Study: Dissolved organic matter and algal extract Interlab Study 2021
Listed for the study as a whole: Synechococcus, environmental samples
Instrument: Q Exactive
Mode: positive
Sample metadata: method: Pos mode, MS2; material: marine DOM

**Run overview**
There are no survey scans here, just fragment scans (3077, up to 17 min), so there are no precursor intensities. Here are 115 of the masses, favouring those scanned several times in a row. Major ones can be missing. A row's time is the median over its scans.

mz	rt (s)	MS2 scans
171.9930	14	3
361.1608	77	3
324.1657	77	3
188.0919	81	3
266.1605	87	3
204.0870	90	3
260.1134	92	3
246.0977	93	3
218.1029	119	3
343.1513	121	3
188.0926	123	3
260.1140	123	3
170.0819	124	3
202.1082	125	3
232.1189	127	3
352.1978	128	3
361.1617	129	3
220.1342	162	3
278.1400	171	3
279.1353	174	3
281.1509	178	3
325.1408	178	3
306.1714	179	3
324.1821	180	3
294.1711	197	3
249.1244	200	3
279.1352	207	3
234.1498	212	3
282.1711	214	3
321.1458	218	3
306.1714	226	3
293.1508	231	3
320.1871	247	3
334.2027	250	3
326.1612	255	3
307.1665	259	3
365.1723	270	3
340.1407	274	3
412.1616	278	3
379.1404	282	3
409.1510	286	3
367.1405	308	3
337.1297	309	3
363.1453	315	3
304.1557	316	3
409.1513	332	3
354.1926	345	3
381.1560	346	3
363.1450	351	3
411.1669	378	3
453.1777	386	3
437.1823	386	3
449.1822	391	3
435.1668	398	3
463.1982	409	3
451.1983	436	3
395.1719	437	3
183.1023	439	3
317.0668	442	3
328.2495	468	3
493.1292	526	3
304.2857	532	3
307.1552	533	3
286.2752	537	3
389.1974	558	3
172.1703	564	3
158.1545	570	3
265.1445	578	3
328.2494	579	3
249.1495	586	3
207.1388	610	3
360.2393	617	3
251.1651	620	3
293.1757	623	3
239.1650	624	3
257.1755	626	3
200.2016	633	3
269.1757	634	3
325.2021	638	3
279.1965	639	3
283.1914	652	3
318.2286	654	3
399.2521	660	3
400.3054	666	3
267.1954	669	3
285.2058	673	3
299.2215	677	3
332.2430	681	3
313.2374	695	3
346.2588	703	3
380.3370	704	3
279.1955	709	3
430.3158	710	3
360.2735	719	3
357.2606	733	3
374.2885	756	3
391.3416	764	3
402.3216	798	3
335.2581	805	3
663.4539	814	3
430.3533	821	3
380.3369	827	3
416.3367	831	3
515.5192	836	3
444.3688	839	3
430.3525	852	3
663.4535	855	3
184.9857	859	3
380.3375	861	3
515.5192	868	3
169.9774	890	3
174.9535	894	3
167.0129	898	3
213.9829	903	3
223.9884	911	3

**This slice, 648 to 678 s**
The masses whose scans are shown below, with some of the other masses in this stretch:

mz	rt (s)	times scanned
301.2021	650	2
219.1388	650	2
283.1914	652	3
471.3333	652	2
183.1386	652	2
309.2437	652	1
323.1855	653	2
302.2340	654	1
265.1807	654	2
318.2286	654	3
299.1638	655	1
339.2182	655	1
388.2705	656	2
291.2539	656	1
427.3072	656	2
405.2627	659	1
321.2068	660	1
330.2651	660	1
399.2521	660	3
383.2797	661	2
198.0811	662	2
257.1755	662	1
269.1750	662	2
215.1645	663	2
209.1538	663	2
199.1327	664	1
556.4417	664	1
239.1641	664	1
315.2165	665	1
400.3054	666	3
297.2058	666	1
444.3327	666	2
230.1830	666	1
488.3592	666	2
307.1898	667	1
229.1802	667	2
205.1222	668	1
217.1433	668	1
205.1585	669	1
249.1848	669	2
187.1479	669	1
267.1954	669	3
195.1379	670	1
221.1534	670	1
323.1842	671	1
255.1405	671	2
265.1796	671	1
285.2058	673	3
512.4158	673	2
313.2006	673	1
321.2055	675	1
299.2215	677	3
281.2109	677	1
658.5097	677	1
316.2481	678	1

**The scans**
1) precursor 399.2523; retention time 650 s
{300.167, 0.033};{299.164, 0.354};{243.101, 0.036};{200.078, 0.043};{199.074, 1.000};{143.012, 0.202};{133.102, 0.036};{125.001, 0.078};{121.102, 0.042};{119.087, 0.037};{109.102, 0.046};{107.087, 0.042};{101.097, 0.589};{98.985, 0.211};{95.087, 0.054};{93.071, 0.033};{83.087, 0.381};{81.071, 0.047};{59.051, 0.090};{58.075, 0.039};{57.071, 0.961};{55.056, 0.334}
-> Putatively Tri(butoxyethyl)phosphate (C18H39O7P, [M+H]+): CCCCOCCOP(=O)(OCCOCCCC)OCCOCCCC. Class: Organic acids and derivatives > Organic phosphoric acids and derivatives.
Annotated peaks: 55.056 C4H7+; 57.071 C4H9+; 59.051 C3H7O+; 83.087 C6H11+; 98.985 H4O4P+; 101.097 C6H13O+; 125.001 C2H6O4P+; 143.012 C2H8O5P+; 199.074 C6H16O5P+; 243.101 C8H20O6P+; 299.164 C12H28O6P+

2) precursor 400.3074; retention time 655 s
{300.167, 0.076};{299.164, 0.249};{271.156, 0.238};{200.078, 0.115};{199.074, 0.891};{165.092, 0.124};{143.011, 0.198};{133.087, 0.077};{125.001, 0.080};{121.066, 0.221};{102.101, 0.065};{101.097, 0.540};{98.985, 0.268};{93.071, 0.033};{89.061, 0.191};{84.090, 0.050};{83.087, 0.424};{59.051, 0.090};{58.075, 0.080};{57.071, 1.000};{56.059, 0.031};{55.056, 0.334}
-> Ion C22H42NO5+, likely [M+NH4]+ of C22H38O5; structure open. Likely class: Benzene and substituted derivatives.
Annotated peaks: 55.056 C4H7+; 57.071 C4H9+; 59.051 C3H7O+; 83.087 C6H11+; 101.097 C6H13O+; 121.066 C8H9O+; 165.092 C10H13O2+; 271.156 C14H23O5+
Structure candidates for C22H38O5 [M+NH4]+, most likely first: Triton X-45(n=4), CC(C)(C)CC(C)(C)c1ccc(OCCOCCOCCOCCO)cc1: 0.44; other: 0.56

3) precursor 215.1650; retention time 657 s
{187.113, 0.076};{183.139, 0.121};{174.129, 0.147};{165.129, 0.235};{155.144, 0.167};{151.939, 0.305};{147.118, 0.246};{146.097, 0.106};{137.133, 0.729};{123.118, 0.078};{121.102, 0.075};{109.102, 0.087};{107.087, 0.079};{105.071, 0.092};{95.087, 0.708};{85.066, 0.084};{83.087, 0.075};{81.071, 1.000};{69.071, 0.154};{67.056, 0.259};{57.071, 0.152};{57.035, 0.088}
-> Ion C12H23O3+, likely [M+H]+ of C12H22O3; structure open.
Annotated peaks: 57.035 C3H5O+; 57.071 C4H9+; 67.056 C5H7+; 69.071 C5H9+; 81.071 C6H9+; 83.087 C6H11+; 85.066 C5H9O+; 95.087 C7H11+; 105.071 C8H9+; 107.087 C8H11+; 109.102 C8H13+; 123.118 C9H15+; 137.133 C10H17+; 147.118 C11H15+; 155.144 C10H19O+; 165.129 C11H17O+; 183.139 C11H19O2+

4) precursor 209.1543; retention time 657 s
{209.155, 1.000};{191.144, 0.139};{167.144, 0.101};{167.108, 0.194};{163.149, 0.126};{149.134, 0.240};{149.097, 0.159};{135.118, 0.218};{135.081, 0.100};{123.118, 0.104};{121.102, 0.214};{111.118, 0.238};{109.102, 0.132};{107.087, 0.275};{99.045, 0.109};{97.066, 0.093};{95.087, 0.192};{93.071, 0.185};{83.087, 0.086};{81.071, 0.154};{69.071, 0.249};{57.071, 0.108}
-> The ion is C13H21O2+.
Annotated peaks: 57.071 C4H9+; 69.071 C5H9+; 81.071 C6H9+; 83.087 C6H11+; 93.071 C7H9+; 95.087 C7H11+; 97.066 C6H9O+; 99.045 C5H7O2+; 107.087 C8H11+; 109.102 C8H13+; 111.118 C8H15+; 123.118 C9H15+; 135.118 C10H15+; 149.097 C10H13O+; 149.134 C11H17+; 163.149 C12H19+; 167.108 C10H15O2+; 167.144 C11H19O+; 191.144 C13H19O+; 209.155 C13H21O2+ precursor

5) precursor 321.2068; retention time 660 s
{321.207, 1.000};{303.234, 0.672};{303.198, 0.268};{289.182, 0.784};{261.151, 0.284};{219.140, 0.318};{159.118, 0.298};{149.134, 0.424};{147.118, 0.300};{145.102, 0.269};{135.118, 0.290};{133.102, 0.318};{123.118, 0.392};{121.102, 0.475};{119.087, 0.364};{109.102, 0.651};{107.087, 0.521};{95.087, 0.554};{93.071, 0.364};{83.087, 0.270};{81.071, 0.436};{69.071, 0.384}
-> The ion is C19H29O4+. Possibly formed in the source.
Annotated peaks: 69.071 C5H9+; 81.071 C6H9+; 83.087 C6H11+; 93.071 C7H9+; 95.087 C7H11+; 107.087 C8H11+; 109.102 C8H13+; 119.087 C9H11+; 123.118 C9H15+; 135.118 C10H15+; 147.118 C11H15+; 149.134 C11H17+; 159.118 C12H15+; 219.140 C14H19O2+; 261.151 C16H21O3+; 289.182 C18H25O3+; 303.198 C19H27O3+; 321.207 C19H29O4+ precursor

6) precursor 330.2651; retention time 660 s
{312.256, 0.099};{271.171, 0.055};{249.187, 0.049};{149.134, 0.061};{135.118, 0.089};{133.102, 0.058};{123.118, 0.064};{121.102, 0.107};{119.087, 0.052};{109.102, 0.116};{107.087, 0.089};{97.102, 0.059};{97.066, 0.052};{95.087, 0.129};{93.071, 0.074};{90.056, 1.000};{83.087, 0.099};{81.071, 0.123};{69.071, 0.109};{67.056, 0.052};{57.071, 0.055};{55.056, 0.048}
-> The ion is C18H36NO4+.
Annotated peaks: 55.056 C4H7+; 57.071 C4H9+; 67.056 C5H7+; 69.071 C5H9+; 81.071 C6H9+; 83.087 C6H11+; 90.056 C3H8NO2+; 93.071 C7H9+; 95.087 C7H11+; 97.066 C6H9O+; 97.102 C7H13+; 107.087 C8H11+; 109.102 C8H13+; 119.087 C9H11+; 123.118 C9H15+; 135.118 C10H15+; 149.134 C11H17+; 249.187 C16H25O2+; 312.256 C18H34NO3+

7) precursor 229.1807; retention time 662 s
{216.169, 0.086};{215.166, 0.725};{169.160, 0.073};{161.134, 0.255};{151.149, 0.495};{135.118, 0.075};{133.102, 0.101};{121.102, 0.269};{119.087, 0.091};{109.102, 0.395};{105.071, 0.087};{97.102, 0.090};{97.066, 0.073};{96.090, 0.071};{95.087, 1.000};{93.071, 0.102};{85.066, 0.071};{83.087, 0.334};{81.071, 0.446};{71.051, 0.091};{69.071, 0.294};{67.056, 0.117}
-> Ion C13H25O3+, likely [M+H]+ of C13H24O3; structure open. Likely class: Fatty Acyls.
Annotated peaks: 67.056 C5H7+; 69.071 C5H9+; 71.051 C4H7O+; 81.071 C6H9+; 83.087 C6H11+; 85.066 C5H9O+; 93.071 C7H9+; 95.087 C7H11+; 97.066 C6H9O+; 97.102 C7H13+; 105.071 C8H9+; 109.102 C8H13+; 119.087 C9H11+; 135.118 C10H15+; 151.149 C11H19+; 161.134 C12H17+; 169.160 C11H21O+; 215.166 C12H23O3+

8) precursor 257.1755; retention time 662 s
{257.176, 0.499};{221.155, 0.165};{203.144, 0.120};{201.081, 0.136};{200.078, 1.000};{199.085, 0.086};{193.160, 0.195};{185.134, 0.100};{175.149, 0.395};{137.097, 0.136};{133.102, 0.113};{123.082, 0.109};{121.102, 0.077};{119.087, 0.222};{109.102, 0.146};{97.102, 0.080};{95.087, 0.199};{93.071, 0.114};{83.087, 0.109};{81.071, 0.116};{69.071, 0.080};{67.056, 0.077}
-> The ion is C14H25O4+.
Annotated peaks: 67.056 C5H7+; 69.071 C5H9+; 81.071 C6H9+; 83.087 C6H11+; 93.071 C7H9+; 95.087 C7H11+; 97.102 C7H13+; 109.102 C8H13+; 119.087 C9H11+; 137.097 C9H13O+; 175.149 C13H19+; 185.134 C14H17+; 193.160 C13H21O+; 203.144 C14H19O+; 221.155 C14H21O2+; 257.176 C14H25O4+ precursor

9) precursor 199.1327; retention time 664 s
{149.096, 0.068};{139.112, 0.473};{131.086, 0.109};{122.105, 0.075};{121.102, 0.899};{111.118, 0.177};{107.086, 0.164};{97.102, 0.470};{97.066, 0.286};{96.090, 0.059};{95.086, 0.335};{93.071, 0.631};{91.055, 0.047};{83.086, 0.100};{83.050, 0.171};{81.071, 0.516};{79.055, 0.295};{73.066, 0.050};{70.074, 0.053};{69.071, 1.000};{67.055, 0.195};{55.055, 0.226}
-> The ion is C11H19O3+.
Annotated peaks: 55.055 C4H7+; 67.055 C5H7+; 69.071 C5H9+; 73.066 C4H9O+; 79.055 C6H7+; 81.071 C6H9+; 83.050 C5H7O+; 83.086 C6H11+; 91.055 C7H7+; 93.071 C7H9+; 95.086 C7H11+; 97.066 C6H9O+; 97.102 C7H13+; 107.086 C8H11+; 111.118 C8H15+; 131.086 C10H11+; 139.112 C9H15O+; 149.096 C10H13O+

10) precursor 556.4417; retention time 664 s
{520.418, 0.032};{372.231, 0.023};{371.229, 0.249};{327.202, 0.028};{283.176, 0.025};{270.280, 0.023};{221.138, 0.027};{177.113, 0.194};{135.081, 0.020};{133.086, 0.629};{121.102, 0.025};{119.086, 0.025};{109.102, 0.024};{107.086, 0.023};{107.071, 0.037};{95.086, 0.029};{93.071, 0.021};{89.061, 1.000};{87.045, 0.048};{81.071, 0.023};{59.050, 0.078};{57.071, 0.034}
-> Likely Octaethylene glycol monododecyl ether, CCCCCCCCCCCCOCCOCCOCCOCCOCCOCCOCCOCCO or a close isomer (C28H58O9, [M+NH4]+). Likely class: Organooxygen compounds.
Annotated peaks: 59.050 C3H7O+; 87.045 C4H7O2+; 89.061 C4H9O2+; 177.113 C8H17O4+; 371.229 C16H35O9+

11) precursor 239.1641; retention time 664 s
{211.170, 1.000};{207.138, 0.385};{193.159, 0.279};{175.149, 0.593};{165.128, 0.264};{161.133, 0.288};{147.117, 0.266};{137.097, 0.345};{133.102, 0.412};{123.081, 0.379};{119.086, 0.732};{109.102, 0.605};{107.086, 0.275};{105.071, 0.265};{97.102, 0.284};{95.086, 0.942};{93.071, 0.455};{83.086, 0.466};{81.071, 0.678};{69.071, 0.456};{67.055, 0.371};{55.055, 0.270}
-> The ion is C14H23O3+.
Annotated peaks: 55.055 C4H7+; 67.055 C5H7+; 69.071 C5H9+; 81.071 C6H9+; 83.086 C6H11+; 93.071 C7H9+; 95.086 C7H11+; 97.102 C7H13+; 105.071 C8H9+; 107.086 C8H11+; 109.102 C8H13+; 119.086 C9H11+; 137.097 C9H13O+; 147.117 C11H15+; 161.133 C12H17+; 165.128 C11H17O+; 175.149 C13H19+; 193.159 C13H21O+

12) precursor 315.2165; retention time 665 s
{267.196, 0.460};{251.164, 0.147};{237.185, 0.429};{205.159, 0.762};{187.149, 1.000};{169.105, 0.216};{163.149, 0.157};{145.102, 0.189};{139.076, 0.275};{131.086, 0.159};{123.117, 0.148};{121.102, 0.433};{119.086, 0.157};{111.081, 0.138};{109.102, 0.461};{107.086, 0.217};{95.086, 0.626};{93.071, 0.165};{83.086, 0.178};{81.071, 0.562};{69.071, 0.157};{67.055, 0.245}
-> Ion C17H31O5+, likely [M+H]+ of C17H30O5; structure open.
Annotated peaks: 67.055 C5H7+; 69.071 C5H9+; 81.071 C6H9+; 83.086 C6H11+; 93.071 C7H9+; 95.086 C7H11+; 107.086 C8H11+; 109.102 C8H13+; 111.081 C7H11O+; 119.086 C9H11+; 123.117 C9H15+; 131.086 C10H11+; 139.076 C8H11O2+; 163.149 C12H19+; 187.149 C14H19+; 205.159 C14H21O+

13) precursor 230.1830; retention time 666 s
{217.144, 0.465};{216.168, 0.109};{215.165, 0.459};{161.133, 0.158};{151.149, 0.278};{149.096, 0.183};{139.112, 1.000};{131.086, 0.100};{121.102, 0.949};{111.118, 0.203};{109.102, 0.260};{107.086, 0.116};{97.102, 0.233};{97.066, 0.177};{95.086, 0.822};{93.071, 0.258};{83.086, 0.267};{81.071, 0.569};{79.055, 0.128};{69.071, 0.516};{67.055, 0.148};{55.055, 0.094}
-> Ion formula probably C13H25O3+. What was isolated is the M+1 isotope of that ion.

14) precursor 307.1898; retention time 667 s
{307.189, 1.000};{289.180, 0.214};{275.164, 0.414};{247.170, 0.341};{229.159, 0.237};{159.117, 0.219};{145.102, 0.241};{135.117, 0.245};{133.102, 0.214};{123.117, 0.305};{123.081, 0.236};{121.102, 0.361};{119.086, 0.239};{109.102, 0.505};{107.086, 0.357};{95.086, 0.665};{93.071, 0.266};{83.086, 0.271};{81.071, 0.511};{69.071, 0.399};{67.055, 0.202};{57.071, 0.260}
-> Losses from the precursor: H2O to 289.180, CH4O to 275.164, C2H4O2 to 247.170. Small ions: 159.117 C12H15+, 135.117 C10H15+, 123.117 C9H15+, 119.086 C9H11+, 109.102 C8H13+, 107.086 C8H11+, 95.086 C7H11+, 93.071 C7H9+, 83.086 C6H11+, 81.071 C6H9+, 69.071 C5H9+, 67.055 C5H7+, 57.071 C4H9+. Formula candidates: C16H28NaO4+, score 0.15.

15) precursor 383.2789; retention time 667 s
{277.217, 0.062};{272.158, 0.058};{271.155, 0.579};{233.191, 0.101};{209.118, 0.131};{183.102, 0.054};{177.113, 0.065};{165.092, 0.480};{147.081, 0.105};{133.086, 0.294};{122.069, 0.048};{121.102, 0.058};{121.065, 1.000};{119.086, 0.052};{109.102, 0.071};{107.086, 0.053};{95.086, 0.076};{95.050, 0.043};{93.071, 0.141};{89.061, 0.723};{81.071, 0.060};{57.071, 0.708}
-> This mass peaks at the same time as that of scan 2, and together they fit one molecule, C22H38O5, as [M+NH4]+ there and [M+H]+ here. [M+H]+ of C22H38O5, probably Triton X-45(n=4), CC(C)(C)CC(C)(C)c1ccc(OCCOCCOCCOCCO)cc1. Likely class: Benzene and substituted derivatives.
Annotated peaks: 57.071 C4H9+ (*C(C)(C)C); 81.071 C6H9+; 93.071 C7H9+; 95.050 C6H7O+; 95.086 C7H11+; 107.086 C8H11+; 109.102 C8H13+; 119.086 C9H11+; 121.065 C8H9O+; 147.081 C10H11O+; 165.092 C10H13O2+; 183.102 C10H15O3+; 277.217 C18H29O2+ (*CCOCCOc1ccc(C(C)(C)CC(C)(C)C)cc1)
Structure candidates for C22H38O5 [M+H]+, most likely first: Triton X-45(n=4), CC(C)(C)CC(C)(C)c1ccc(OCCOCCOCCOCCO)cc1: 0.76; other: 0.24

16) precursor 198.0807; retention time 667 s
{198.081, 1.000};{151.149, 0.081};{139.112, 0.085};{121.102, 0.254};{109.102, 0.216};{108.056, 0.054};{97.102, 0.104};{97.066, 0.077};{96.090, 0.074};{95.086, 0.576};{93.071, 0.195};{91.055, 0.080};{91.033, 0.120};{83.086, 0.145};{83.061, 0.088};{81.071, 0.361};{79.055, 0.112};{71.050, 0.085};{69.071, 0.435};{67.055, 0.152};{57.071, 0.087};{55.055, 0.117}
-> Tentatively 2-N-cyclopropyl-6-methylsulfanyl-1,3,5-triazine-2,4-diamine, CSc1nc(N)nc(NC2CC2)n1 (C7H11N5S, [M+H]+).
Annotated peaks: 55.055 C4H7+; 57.071 C4H9+; 83.061 C4H7N2+; 91.033 C2H7N2S+; 108.056 C5H6N3+; 198.081 C7H12N5S+ precursor
Structure candidates for C7H11N5S [M+H]+, most likely first: 2-N-cyclopropyl-6-methylsulfanyl-1,3,5-triazine-2,4-diamine, CSc1nc(N)nc(NC2CC2)n1: 0.53; 6-methylsulfanyl-2-N-prop-2-enyl-1,3,5-triazine-2,4-diamine, C=CCNc1nc(N)nc(SC)n1: 0.06; other: 0.41

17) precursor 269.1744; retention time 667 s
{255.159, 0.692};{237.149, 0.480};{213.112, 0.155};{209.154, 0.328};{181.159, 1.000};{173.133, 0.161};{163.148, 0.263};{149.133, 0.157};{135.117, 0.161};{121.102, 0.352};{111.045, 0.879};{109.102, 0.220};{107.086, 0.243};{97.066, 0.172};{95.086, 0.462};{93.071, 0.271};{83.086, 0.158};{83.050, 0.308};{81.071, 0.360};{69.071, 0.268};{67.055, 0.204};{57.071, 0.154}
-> The ion is C15H25O4+.
Annotated peaks: 57.071 C4H9+; 67.055 C5H7+; 69.071 C5H9+; 81.071 C6H9+; 83.050 C5H7O+; 83.086 C6H11+; 93.071 C7H9+; 95.086 C7H11+; 97.066 C6H9O+; 107.086 C8H11+; 109.102 C8H13+; 111.045 C6H7O2+; 135.117 C10H15+; 149.133 C11H17+

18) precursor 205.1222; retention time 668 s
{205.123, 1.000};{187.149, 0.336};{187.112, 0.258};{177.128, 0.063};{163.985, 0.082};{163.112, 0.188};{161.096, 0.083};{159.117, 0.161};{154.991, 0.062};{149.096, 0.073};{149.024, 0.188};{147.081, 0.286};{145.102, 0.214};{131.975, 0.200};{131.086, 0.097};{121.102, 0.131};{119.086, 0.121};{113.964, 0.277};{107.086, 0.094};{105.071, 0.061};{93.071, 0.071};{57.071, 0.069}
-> Ion formula probably C13H17O2+. This scan alone may not settle the call.
Annotated peaks: 57.071 C4H9+; 93.071 C7H9+; 105.071 C8H9+; 107.086 C8H11+; 119.086 C9H11+; 131.086 C10H11+; 147.081 C10H11O+; 149.096 C10H13O+; 159.117 C12H15+; 161.096 C11H13O+; 163.112 C11H15O+; 187.112 C13H15O+; 205.123 C13H17O2+ precursor

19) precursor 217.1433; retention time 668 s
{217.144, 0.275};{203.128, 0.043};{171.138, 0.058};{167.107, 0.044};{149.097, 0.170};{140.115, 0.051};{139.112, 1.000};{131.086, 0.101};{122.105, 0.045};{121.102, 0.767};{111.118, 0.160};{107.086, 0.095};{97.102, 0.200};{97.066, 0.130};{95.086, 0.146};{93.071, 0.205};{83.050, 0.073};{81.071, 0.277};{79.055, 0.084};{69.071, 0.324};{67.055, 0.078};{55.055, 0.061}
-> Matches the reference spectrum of 10-Methoxy-10-oxodecanoic acid. Formula C11H20O4, ion [M+H]+, structure COC(=O)CCCCCCCCC(=O)O. No standard was run, so an isomer is possible. Compound class: Hydroxy acids and derivatives.
Annotated peaks: 55.055 C4H7+; 67.055 C5H7+; 69.071 C5H9+; 79.055 C6H7+; 81.071 C6H9+; 83.050 C5H7O+; 93.071 C7H9+; 95.086 C7H11+; 97.066 C6H9O+; 97.102 C7H13+; 107.086 C8H11+; 111.118 C8H15+; 131.086 C10H11+; 139.112 C9H15O+; 149.097 C10H13O+; 167.107 C10H15O2+; 217.144 C11H21O4+ precursor

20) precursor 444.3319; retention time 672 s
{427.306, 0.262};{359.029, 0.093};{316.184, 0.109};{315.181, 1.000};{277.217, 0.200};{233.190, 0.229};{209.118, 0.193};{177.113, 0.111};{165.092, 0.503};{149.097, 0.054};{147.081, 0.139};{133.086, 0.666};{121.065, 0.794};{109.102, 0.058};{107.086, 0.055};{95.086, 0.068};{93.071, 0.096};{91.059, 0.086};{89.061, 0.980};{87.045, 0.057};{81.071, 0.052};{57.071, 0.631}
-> The ion is C24H46NO6+. Likely class: Benzene and substituted derivatives.
Annotated peaks: 57.071 C4H9+; 81.071 C6H9+; 87.045 C4H7O2+; 93.071 C7H9+; 95.086 C7H11+; 107.086 C8H11+; 109.102 C8H13+; 121.065 C8H9O+; 147.081 C10H11O+; 149.097 C10H13O+; 165.092 C10H13O2+

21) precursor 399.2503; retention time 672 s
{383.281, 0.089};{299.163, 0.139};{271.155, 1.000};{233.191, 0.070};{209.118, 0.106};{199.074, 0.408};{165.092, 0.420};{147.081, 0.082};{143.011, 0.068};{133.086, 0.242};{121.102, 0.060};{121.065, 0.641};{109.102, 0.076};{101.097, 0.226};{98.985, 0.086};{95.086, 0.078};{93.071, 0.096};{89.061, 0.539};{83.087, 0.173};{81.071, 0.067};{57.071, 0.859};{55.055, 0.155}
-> Ion formula probably C18H40O7P+.
Annotated peaks: 55.055 C4H7+; 57.071 C4H9+; 81.071 C6H9+; 83.087 C6H11+; 89.061 C4H9O2+; 93.071 C7H9+; 95.086 C7H11+; 98.985 H4O4P+; 101.097 C6H13O+; 109.102 C8H13+; 121.065 C8H9O+; 143.011 C2H8O5P+; 147.081 C10H11O+; 165.092 C10H13O2+; 199.074 C6H16O5P+; 233.191 C16H25O+; 299.163 C12H28O6P+

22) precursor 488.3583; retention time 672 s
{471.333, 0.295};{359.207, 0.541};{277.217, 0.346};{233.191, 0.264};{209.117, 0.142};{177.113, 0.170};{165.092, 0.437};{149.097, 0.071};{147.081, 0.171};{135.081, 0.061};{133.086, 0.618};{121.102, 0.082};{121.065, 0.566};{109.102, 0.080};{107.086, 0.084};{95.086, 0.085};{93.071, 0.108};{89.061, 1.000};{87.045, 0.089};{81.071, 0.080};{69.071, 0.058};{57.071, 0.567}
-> [M+NH4]+ of C26H46O7, probably CC(C)(C)CC(C)(C)c1ccc(OCCOCCOCCOCCOCCOCCO)cc1. Likely class: Benzene and substituted derivatives.
Annotated peaks: 57.071 C4H9+ (*C(C)(C)C); 69.071 C5H9+; 81.071 C6H9+; 87.045 C4H7O2+; 93.071 C7H9+; 95.086 C7H11+; 107.086 C8H11+; 109.102 C8H13+; 121.065 C8H9O+; 147.081 C10H11O+; 149.097 C10H13O+; 165.092 C10H13O2+; 233.191 C16H25O+ (*CCOc1ccc(C(C)(C)CC(C)(C)C)cc1); 471.333 C26H47O7+
Structure candidates for C26H46O7 [M+NH4]+, most likely first: CC(C)(C)CC(C)(C)c1ccc(OCCOCCOCCOCCOCCOCCO)cc1: 0.77; other: 0.23

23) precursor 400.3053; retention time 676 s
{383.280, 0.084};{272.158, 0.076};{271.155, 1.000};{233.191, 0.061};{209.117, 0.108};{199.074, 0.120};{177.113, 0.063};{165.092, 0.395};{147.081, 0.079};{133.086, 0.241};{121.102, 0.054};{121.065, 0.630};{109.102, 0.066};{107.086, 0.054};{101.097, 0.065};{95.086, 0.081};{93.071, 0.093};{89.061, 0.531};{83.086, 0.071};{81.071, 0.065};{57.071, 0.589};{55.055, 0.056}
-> Appears at about the same time as scan 15, and the two masses fit one molecule, C22H38O5, as [M+H]+ there and [M+NH4]+ here. So this ion is probably C22H42NO5+.
Annotated peaks: 55.055 C4H7+; 57.071 C4H9+; 81.071 C6H9+; 83.086 C6H11+; 93.071 C7H9+; 95.086 C7H11+; 101.097 C6H13O+; 107.086 C8H11+; 109.102 C8H13+; 121.065 C8H9O+; 147.081 C10H11O+; 165.092 C10H13O2+; 383.280 C22H39O5+

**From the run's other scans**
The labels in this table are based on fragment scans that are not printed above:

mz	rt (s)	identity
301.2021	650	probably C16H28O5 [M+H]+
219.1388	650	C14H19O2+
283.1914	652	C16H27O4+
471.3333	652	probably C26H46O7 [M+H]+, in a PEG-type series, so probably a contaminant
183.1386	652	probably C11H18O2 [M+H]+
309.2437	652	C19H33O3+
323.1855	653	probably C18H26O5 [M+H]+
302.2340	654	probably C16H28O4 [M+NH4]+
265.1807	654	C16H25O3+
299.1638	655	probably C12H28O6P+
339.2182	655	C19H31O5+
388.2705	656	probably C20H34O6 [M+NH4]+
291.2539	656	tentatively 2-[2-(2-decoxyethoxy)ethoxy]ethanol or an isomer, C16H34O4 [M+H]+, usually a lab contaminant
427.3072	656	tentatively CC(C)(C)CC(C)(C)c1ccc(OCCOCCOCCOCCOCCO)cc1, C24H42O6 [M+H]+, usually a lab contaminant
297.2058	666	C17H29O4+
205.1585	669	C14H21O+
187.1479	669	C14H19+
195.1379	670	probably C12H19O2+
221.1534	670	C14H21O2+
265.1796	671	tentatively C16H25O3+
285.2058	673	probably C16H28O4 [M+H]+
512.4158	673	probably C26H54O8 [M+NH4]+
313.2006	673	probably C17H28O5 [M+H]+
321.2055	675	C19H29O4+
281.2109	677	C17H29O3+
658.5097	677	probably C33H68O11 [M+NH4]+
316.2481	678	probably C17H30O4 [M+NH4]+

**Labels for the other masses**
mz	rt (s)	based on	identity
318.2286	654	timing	probably [M+NH4]+ of the molecule that gives 301.2021 (C16H28O5)
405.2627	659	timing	probably [M+Na]+ of the molecule that gives 383.2797 (likely Triton X-45(n=4)), usually a lab contaminant
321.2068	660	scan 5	C19H29O4+
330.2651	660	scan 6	C18H36NO4+
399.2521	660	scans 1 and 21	putatively Tri(butoxyethyl)phosphate, C18H39O7P [M+H]+, usually a lab contaminant
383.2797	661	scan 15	likely Triton X-45(n=4), C22H38O5 [M+H]+, usually a lab contaminant
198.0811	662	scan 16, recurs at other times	tentatively 2-N-cyclopropyl-6-methylsulfanyl-1,3,5-triazine-2,4-diamine, C7H11N5S [M+H]+ (perhaps background, or a peak's tail)
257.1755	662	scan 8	C14H25O4+
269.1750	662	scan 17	C15H25O4+
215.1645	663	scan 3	probably C12H22O3 [M+H]+
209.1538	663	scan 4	C13H21O2+
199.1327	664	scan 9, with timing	probably [M+H-H2O]+ of the molecule that gives 217.1433 (putatively 10-Methoxy-10-oxodecanoic acid), usually a lab contaminant
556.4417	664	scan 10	likely Octaethylene glycol monododecyl ether or an isomer, C28H58O9 [M+NH4]+, usually a lab contaminant
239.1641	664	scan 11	C14H23O3+
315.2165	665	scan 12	probably C17H30O5 [M+H]+
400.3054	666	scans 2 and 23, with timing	probably [M+NH4]+ of the molecule that gives 383.2797 (likely Triton X-45(n=4)), usually a lab contaminant
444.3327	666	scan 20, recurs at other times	C24H46NO6+ (perhaps background, or a peak's tail)
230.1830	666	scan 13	perhaps an isotope peak of C13H25O3+
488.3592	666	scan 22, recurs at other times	likely CC(C)(C)CC(C)(C)c1ccc(OCCOCCOCCOCCOCCOCCO)cc1, C26H46O7 [M+NH4]+, usually a lab contaminant (perhaps background, or a peak's tail)
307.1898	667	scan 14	unlabelled
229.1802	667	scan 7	probably C13H24O3 [M+H]+
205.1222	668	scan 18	tentatively C13H17O2+
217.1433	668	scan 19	putatively 10-Methoxy-10-oxodecanoic acid, C11H20O4 [M+H]+, usually a lab contaminant
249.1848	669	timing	probably [M+H-2H2O]+ of the molecule that gives 285.2058 (C16H28O4)
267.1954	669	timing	probably [M+H-H2O]+ of the molecule that gives 285.2058 (C16H28O4)
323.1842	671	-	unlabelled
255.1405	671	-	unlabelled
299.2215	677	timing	probably [M+H]+ of the molecule that gives 316.2481 (C17H30O4)

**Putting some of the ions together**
- At 650 s, 2 masses probably come from one molecule, C16H28O5: 301.2021 [M+H]+ and 318.2286 [M+NH4]+.
- At 661 s, 3 masses probably come from one molecule, likely Triton X-45(n=4) (C22H38O5), usually a lab contaminant: 383.2797 [M+H]+, 405.2627 [M+Na]+ and 400.3054 [M+NH4]+.
- At 668 s, 2 masses probably come from one molecule, putatively 10-Methoxy-10-oxodecanoic acid (C11H20O4), usually a lab contaminant: 217.1433 [M+H]+ and 199.1327 [M+H-H2O]+.
- At 673 s, 3 masses probably come from one molecule, C16H28O4: 285.2058 [M+H]+, 267.1954 [M+H-H2O]+ and 249.1848 [M+H-2H2O]+.
- At 678 s, 2 masses probably come from one molecule, C17H30O4: 316.2481 [M+NH4]+ and 299.2215 [M+H]+.